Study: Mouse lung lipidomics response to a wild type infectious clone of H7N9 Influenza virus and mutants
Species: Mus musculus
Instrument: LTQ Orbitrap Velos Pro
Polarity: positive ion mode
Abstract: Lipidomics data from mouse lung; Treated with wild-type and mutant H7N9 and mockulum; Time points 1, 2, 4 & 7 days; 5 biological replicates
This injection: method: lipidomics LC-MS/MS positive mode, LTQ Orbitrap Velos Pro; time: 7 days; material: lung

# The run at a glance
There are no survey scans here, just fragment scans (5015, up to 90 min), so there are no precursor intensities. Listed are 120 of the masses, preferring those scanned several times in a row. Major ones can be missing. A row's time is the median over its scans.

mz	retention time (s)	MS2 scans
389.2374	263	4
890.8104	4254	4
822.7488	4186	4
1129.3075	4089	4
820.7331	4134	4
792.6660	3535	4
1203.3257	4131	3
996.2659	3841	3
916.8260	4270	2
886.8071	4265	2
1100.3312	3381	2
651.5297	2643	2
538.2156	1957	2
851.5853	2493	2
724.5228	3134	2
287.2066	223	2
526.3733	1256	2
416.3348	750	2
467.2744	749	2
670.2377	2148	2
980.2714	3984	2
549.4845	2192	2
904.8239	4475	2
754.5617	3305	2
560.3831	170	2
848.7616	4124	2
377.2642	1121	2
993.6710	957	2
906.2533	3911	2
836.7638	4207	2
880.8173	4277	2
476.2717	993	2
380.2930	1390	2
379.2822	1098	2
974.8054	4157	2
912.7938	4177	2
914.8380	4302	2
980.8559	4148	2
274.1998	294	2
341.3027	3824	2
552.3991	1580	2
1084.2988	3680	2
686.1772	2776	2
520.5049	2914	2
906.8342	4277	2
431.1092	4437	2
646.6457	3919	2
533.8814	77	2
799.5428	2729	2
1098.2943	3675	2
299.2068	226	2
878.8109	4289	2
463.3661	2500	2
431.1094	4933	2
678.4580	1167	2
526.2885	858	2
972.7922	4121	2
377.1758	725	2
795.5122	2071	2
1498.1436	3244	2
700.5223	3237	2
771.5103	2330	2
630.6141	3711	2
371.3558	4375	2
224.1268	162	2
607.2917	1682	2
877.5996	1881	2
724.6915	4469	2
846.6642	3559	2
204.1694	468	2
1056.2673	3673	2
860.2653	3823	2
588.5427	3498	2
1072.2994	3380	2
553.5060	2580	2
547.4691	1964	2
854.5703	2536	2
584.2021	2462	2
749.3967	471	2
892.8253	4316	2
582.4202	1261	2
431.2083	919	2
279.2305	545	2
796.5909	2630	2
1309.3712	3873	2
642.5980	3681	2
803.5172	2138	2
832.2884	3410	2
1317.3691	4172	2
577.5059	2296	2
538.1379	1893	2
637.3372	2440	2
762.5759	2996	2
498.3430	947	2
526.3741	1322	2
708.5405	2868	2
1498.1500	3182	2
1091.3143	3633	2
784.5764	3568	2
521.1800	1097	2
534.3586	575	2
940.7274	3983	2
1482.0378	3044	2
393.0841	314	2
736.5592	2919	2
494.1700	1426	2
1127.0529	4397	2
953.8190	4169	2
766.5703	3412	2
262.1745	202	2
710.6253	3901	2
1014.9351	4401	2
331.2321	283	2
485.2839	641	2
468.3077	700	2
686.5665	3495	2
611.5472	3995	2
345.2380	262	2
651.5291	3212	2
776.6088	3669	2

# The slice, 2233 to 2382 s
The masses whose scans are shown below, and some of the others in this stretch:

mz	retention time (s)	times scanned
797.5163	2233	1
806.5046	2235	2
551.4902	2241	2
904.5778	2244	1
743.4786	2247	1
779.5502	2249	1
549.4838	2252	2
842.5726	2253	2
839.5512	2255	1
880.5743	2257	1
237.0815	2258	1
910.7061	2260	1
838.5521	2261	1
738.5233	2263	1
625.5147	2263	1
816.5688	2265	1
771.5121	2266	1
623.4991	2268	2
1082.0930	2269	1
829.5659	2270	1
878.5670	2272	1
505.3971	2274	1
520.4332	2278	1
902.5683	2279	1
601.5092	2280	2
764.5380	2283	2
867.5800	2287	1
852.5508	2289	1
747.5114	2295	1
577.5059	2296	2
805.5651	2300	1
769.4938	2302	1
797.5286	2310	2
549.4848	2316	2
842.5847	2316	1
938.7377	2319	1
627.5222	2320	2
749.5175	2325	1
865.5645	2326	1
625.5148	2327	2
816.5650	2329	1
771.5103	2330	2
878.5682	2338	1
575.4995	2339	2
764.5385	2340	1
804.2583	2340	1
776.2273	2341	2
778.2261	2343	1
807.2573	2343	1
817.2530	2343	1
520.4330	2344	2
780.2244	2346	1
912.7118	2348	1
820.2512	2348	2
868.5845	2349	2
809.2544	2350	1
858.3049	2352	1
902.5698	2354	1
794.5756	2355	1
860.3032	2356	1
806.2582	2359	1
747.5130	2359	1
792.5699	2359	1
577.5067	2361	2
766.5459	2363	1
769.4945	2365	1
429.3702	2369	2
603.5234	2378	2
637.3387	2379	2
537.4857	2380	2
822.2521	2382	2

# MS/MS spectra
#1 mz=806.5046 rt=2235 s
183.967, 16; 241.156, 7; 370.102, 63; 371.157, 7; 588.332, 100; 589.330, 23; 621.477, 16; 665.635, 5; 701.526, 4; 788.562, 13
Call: Likely formula C48H69N3O6 ([M+Na]+, ion C48H69N3NaO6+). Confidence 0.75. Class: Benzene and substituted derivatives. This scan alone may not settle the call.
Peak assignments:
  m/z 588.332 C36H46NO6+

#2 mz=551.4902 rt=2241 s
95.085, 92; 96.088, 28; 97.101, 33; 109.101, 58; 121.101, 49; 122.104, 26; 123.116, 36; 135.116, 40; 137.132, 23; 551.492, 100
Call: Low-mass fragments fit 137.132 C10H17+, 135.116 C10H15+, 123.116 C9H15+, 121.101 C9H13+, 109.101 C8H13+, 97.101 C7H13+, 95.085 C7H11+. Ranked ion formulas (unconfirmed): C37H63N2O+ 0.14. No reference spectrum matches.

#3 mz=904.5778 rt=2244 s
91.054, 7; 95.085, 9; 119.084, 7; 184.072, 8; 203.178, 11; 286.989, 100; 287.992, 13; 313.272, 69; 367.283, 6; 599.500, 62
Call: Low-mass fragments fit 95.085 C7H11+, 91.054 C7H7+. No confident formula. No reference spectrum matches.

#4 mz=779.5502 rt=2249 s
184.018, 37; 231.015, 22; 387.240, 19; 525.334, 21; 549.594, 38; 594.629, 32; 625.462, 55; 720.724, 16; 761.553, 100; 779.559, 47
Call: Ion formula probably C40H80N2O10P+. This scan alone may not settle the call.

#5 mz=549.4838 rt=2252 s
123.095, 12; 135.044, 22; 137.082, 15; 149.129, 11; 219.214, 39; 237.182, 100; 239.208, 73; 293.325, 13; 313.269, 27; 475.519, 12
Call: Ion formula probably C35H65O4+.

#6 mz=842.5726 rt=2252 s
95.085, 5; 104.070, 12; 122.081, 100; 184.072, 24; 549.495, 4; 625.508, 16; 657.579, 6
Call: Low-mass fragments fit 122.081 C4H12NO3+, 104.070 C4H10NO2+. No confident formula. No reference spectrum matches.

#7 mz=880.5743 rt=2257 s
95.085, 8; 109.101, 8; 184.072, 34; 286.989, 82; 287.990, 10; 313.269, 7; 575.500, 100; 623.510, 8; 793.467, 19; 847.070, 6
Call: Low-mass fragments fit 109.101 C8H13+, 95.085 C7H11+. No confident formula. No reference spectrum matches.

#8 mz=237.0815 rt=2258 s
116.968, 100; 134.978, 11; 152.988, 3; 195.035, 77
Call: Reads as inorganic or metal-containing ion. Confidence 0.93.

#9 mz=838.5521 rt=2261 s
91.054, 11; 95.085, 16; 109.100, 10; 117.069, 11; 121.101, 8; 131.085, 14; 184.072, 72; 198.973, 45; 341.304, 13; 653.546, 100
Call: Fragments are those of a phosphatidylserine. Mass fits PS 40:5, C46H80NO10P, as [M+H]+. Only the total of carbons and double bonds is known.
Peak assignments:
  m/z 91.054 C7H7+
  m/z 95.085 C7H11+
  m/z 109.100 C8H13+
  m/z 117.069 C9H9+
  m/z 121.101 C9H13+
  m/z 131.085 C10H11+
  m/z 341.304 C21H41O3+

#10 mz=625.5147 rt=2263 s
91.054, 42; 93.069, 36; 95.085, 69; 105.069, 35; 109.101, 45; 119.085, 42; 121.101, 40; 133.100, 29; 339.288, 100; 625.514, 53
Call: Likely formula C41H70O5 ([M+H-H2O]+, ion C41H69O4+). Confidence 0.98. Class: Glycerolipids.
Peak assignments:
  m/z 91.054 C7H7+
  m/z 93.069 C7H9+
  m/z 95.085 C7H11+
  m/z 105.069 C8H9+
  m/z 109.101 C8H13+
  m/z 119.085 C9H11+
  m/z 121.101 C9H13+
  m/z 133.100 C10H13+
  m/z 339.288 C21H39O3+
  m/z 625.514 C41H69O4+ precursor

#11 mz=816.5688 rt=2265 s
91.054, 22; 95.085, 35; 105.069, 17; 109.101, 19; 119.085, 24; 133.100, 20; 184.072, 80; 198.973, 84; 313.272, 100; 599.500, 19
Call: Low-mass fragments fit 133.100 C10H13+, 119.085 C9H11+, 109.101 C8H13+, 105.069 C8H9+, 95.085 C7H11+, 91.054 C7H7+. Often a marker: 91.054 (benzyl or tropylium); isomers are possible. No confident formula. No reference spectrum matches.

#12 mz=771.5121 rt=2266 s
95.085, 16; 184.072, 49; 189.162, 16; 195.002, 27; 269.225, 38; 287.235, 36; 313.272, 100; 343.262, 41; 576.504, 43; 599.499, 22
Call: Low-mass fragments fit 95.085 C7H11+. No confident formula. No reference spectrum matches.

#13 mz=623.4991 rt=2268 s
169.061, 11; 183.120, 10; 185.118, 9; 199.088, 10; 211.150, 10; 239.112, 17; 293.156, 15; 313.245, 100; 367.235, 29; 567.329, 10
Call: The ion is C41H67O4+. This scan alone may not settle the call. Some main peaks are unassigned, so the spectrum may be mixed.

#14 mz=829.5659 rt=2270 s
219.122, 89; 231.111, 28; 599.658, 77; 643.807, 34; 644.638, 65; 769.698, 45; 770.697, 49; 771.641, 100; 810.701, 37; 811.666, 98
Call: Ion formula probably C44H82N2O10P+. This scan alone may not settle the call. Some main peaks are unassigned, so the spectrum may be mixed.

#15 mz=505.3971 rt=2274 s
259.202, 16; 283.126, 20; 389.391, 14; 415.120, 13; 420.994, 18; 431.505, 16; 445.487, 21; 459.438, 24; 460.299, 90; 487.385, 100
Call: Ion formula probably C30H53N2O4+. Some main peaks are unassigned, so the spectrum may be mixed.

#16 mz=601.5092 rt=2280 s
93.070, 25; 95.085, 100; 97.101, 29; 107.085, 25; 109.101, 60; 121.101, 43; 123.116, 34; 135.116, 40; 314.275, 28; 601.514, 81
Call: Low-mass fragments fit 135.116 C10H15+, 123.116 C9H15+, 121.101 C9H13+, 109.101 C8H13+, 107.085 C8H11+, 97.101 C7H13+, 95.085 C7H11+, 93.070 C7H9+. Ranked ion formulas (unconfirmed): C34H69N2O6+ 0.20. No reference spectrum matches.

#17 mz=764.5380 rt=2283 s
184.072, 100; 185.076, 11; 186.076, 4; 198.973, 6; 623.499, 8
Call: Lipid PS 34:0 (C40H78NO10P, [M+H]+); chains and positions are not fixed. Confidence 0.94.
Peak assignments:
  m/z 184.072 C5H15NO4P+
  m/z 623.499 C34H72O7P+

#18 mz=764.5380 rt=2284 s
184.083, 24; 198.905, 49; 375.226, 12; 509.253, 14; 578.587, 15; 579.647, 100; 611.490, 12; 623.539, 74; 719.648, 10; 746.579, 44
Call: The ion is C40H79NO10P+. This scan alone may not settle the call. Some main peaks are unassigned, so the spectrum may be mixed.

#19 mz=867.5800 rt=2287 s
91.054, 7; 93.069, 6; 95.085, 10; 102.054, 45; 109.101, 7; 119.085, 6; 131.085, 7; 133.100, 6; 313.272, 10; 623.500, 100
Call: Likely the lipid PS 41:6 (C47H80NO10P, [M+NH4]+). Confidence 0.75.
Peak assignments:
  m/z 91.054 C7H7+
  m/z 93.069 C7H9+
  m/z 95.085 C7H11+
  m/z 102.054 C4H8NO2+
  m/z 109.101 C8H13+
  m/z 119.085 C9H11+
  m/z 131.085 C10H11+
  m/z 133.100 C10H13+
  m/z 313.272 C19H37O3+

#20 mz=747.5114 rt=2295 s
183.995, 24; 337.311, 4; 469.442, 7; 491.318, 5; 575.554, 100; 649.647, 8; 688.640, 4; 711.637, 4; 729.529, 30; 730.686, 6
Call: Ion formula probably C40H76O10P+. This scan alone may not settle the call.

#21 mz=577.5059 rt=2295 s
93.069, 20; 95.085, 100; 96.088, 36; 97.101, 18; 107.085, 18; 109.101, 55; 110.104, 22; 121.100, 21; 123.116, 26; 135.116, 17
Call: Low-mass fragments fit 135.116 C10H15+, 123.116 C9H15+, 121.100 C9H13+, 109.101 C8H13+, 107.085 C8H11+, 97.101 C7H13+, 95.085 C7H11+, 93.069 C7H9+. No confident formula. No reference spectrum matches.

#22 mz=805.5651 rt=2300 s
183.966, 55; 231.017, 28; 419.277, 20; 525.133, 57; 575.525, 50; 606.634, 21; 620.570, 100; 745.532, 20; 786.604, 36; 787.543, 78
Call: Ion formula probably C42H82N2O10P+. This scan alone may not settle the call.

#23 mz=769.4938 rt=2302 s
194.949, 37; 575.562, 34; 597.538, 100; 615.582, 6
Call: The ion is C40H75NaO10P+. This scan alone may not settle the call.

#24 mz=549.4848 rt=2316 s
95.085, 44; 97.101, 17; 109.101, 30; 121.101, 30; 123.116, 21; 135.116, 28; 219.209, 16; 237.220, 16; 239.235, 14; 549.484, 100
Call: The ion is C35H65O4+. Confidence 0.99. Class: Glycerolipids.
Peak assignments:
  m/z 95.085 C7H11+
  m/z 97.101 C7H13+
  m/z 109.101 C8H13+
  m/z 121.101 C9H13+
  m/z 123.116 C9H15+
  m/z 135.116 C10H15+
  m/z 219.209 C16H27+
  m/z 237.220 C16H29O+
  m/z 239.235 C16H31O+
  m/z 549.484 C35H65O4+ precursor

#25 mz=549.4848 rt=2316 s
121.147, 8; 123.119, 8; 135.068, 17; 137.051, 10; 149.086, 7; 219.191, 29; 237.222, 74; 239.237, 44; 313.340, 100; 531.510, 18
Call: The ion is C35H65O4+. This scan alone may not settle the call.

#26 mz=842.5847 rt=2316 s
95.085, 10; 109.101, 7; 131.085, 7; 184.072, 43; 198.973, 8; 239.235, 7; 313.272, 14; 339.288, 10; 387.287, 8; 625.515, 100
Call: Tentatively the lipid PC 38:4;O2 (C46H84NO10P, [M+H]+). The call may need more than this one scan. Confidence 0.56.
Peak assignments:
  m/z 95.085 C7H11+
  m/z 109.101 C8H13+
  m/z 131.085 C10H11+
  m/z 184.072 C5H15NO4P+
  m/z 239.235 C16H31O+
  m/z 313.272 C19H37O3+
  m/z 339.288 C21H39O3+
  m/z 387.287 C25H39O3+

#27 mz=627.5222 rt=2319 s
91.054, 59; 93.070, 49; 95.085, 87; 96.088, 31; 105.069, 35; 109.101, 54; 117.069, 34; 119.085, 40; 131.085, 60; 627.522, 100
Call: Low-mass fragments fit 131.085 C10H11+, 119.085 C9H11+, 117.069 C9H9+, 109.101 C8H13+, 105.069 C8H9+, 95.085 C7H11+, 93.070 C7H9+, 91.054 C7H7+. Often a marker: 91.054 (benzyl or tropylium); isomers are possible. No confident formula. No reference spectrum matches.

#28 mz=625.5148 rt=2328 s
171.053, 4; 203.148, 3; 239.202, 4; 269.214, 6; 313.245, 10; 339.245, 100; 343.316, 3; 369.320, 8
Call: The ion is C41H69O4+. This scan alone may not settle the call. Some main peaks are unassigned, so the spectrum may be mixed.

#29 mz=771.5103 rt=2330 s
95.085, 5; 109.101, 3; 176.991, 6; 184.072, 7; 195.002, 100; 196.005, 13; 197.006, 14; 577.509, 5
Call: Ion formula probably C40H77NaO10P+. Confidence 0.54. Class: Glycerophospholipids.
Peak assignments:
  m/z 95.085 C7H11+
  m/z 176.991 C3H7NaO5P+
  m/z 195.002 C3H9NaO6P+

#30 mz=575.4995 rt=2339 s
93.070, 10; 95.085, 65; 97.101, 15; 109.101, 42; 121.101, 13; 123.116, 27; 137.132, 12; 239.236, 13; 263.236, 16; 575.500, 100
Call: The ion is C37H67O4+. Confidence 0.99. Class: Glycerolipids.
Peak assignments:
  m/z 93.070 C7H9+
  m/z 95.085 C7H11+
  m/z 97.101 C7H13+
  m/z 109.101 C8H13+
  m/z 121.101 C9H13+
  m/z 123.116 C9H15+
  m/z 137.132 C10H17+
  m/z 239.236 C16H31O+
  m/z 263.236 C18H31O+
  m/z 575.500 C37H67O4+ precursor

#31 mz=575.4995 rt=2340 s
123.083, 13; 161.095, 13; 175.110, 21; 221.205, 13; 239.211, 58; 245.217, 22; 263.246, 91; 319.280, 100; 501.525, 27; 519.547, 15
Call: The ion is C37H67O4+. This scan alone may not settle the call. Some main peaks are unassigned, so the spectrum may be mixed.

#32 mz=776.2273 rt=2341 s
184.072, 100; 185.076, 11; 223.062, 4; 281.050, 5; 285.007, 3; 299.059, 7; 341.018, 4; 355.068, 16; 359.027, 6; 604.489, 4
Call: Reads as siloxane background ion. Confidence 0.95.

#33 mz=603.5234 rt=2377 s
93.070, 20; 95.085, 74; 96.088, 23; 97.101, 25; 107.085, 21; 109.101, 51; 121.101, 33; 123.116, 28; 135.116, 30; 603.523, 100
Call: Low-mass fragments fit 135.116 C10H15+, 123.116 C9H15+, 121.101 C9H13+, 109.101 C8H13+, 107.085 C8H11+, 97.101 C7H13+, 95.085 C7H11+, 93.070 C7H9+. No confident formula. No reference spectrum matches.

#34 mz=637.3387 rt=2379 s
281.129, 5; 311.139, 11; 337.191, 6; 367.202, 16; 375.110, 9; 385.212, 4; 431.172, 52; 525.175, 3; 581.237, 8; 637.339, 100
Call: Ranked ion formulas (unconfirmed): C34H55O7P2+ 0.25. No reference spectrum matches.

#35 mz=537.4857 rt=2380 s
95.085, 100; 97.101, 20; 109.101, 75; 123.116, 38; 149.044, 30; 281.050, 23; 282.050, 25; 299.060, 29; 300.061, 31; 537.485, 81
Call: Low-mass fragments fit 123.116 C9H15+, 109.101 C8H13+, 97.101 C7H13+, 95.085 C7H11+. No confident formula. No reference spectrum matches.

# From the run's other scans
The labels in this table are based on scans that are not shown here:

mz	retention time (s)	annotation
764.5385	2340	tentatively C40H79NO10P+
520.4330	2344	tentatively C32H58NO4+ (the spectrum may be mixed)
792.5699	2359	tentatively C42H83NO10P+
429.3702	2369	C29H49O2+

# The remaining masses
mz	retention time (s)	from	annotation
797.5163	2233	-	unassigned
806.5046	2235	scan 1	probably C48H69N3O6 [M+Na]+
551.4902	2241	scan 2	unassigned
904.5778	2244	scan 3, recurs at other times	unassigned (perhaps background, or a peak's tail)
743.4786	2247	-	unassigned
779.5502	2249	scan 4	tentatively C40H80N2O10P+
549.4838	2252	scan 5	tentatively C35H65O4+
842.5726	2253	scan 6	unassigned
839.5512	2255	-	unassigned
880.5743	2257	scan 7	unassigned
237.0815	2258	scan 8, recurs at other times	probably an inorganic or metal-containing ion (perhaps background, or a peak's tail)
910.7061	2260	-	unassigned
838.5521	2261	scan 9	PS 40:5, C46H80NO10P [M+H]+
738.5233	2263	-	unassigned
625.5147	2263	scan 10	probably C41H70O5 [M+H-H2O]+
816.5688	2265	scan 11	unassigned
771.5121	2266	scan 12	unassigned
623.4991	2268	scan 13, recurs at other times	probably C41H67O4+ (the spectrum may be mixed) (perhaps background, or a peak's tail)
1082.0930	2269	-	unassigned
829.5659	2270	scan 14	tentatively C44H82N2O10P+ (the spectrum may be mixed)
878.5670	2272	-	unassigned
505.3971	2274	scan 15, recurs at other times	tentatively C30H53N2O4+ (the spectrum may be mixed) (perhaps background, or a peak's tail)
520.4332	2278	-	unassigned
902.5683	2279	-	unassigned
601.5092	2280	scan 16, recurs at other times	unassigned (perhaps background, or a peak's tail)
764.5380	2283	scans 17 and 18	PS 34:0, C40H78NO10P [M+H]+
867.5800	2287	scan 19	likely PS 41:6, C47H80NO10P [M+NH4]+
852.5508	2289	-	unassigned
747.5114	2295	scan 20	tentatively C40H76O10P+
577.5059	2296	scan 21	unassigned
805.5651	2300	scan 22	tentatively C42H82N2O10P+
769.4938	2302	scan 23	probably C40H75NaO10P+
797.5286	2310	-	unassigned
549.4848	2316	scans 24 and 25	C35H65O4+
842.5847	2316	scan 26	tentatively PC 38:4;O2, C46H84NO10P [M+H]+
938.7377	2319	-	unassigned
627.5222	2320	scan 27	unassigned
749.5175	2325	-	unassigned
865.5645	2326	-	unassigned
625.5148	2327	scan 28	probably C41H69O4+ (the spectrum may be mixed)
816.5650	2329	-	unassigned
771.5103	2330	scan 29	tentatively C40H77NaO10P+
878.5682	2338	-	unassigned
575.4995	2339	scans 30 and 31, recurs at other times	C37H67O4+ (perhaps background, or a peak's tail)
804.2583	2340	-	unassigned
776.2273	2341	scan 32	probably a siloxane background ion
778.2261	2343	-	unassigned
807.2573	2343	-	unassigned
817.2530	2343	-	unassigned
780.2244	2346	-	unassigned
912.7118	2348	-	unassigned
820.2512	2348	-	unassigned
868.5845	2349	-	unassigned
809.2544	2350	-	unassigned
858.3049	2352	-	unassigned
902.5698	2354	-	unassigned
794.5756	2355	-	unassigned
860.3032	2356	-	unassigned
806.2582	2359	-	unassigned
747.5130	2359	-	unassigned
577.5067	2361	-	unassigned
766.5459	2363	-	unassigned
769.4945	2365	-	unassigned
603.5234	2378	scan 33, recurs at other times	unassigned (perhaps background, or a peak's tail)
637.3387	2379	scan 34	unassigned
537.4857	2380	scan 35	unassigned
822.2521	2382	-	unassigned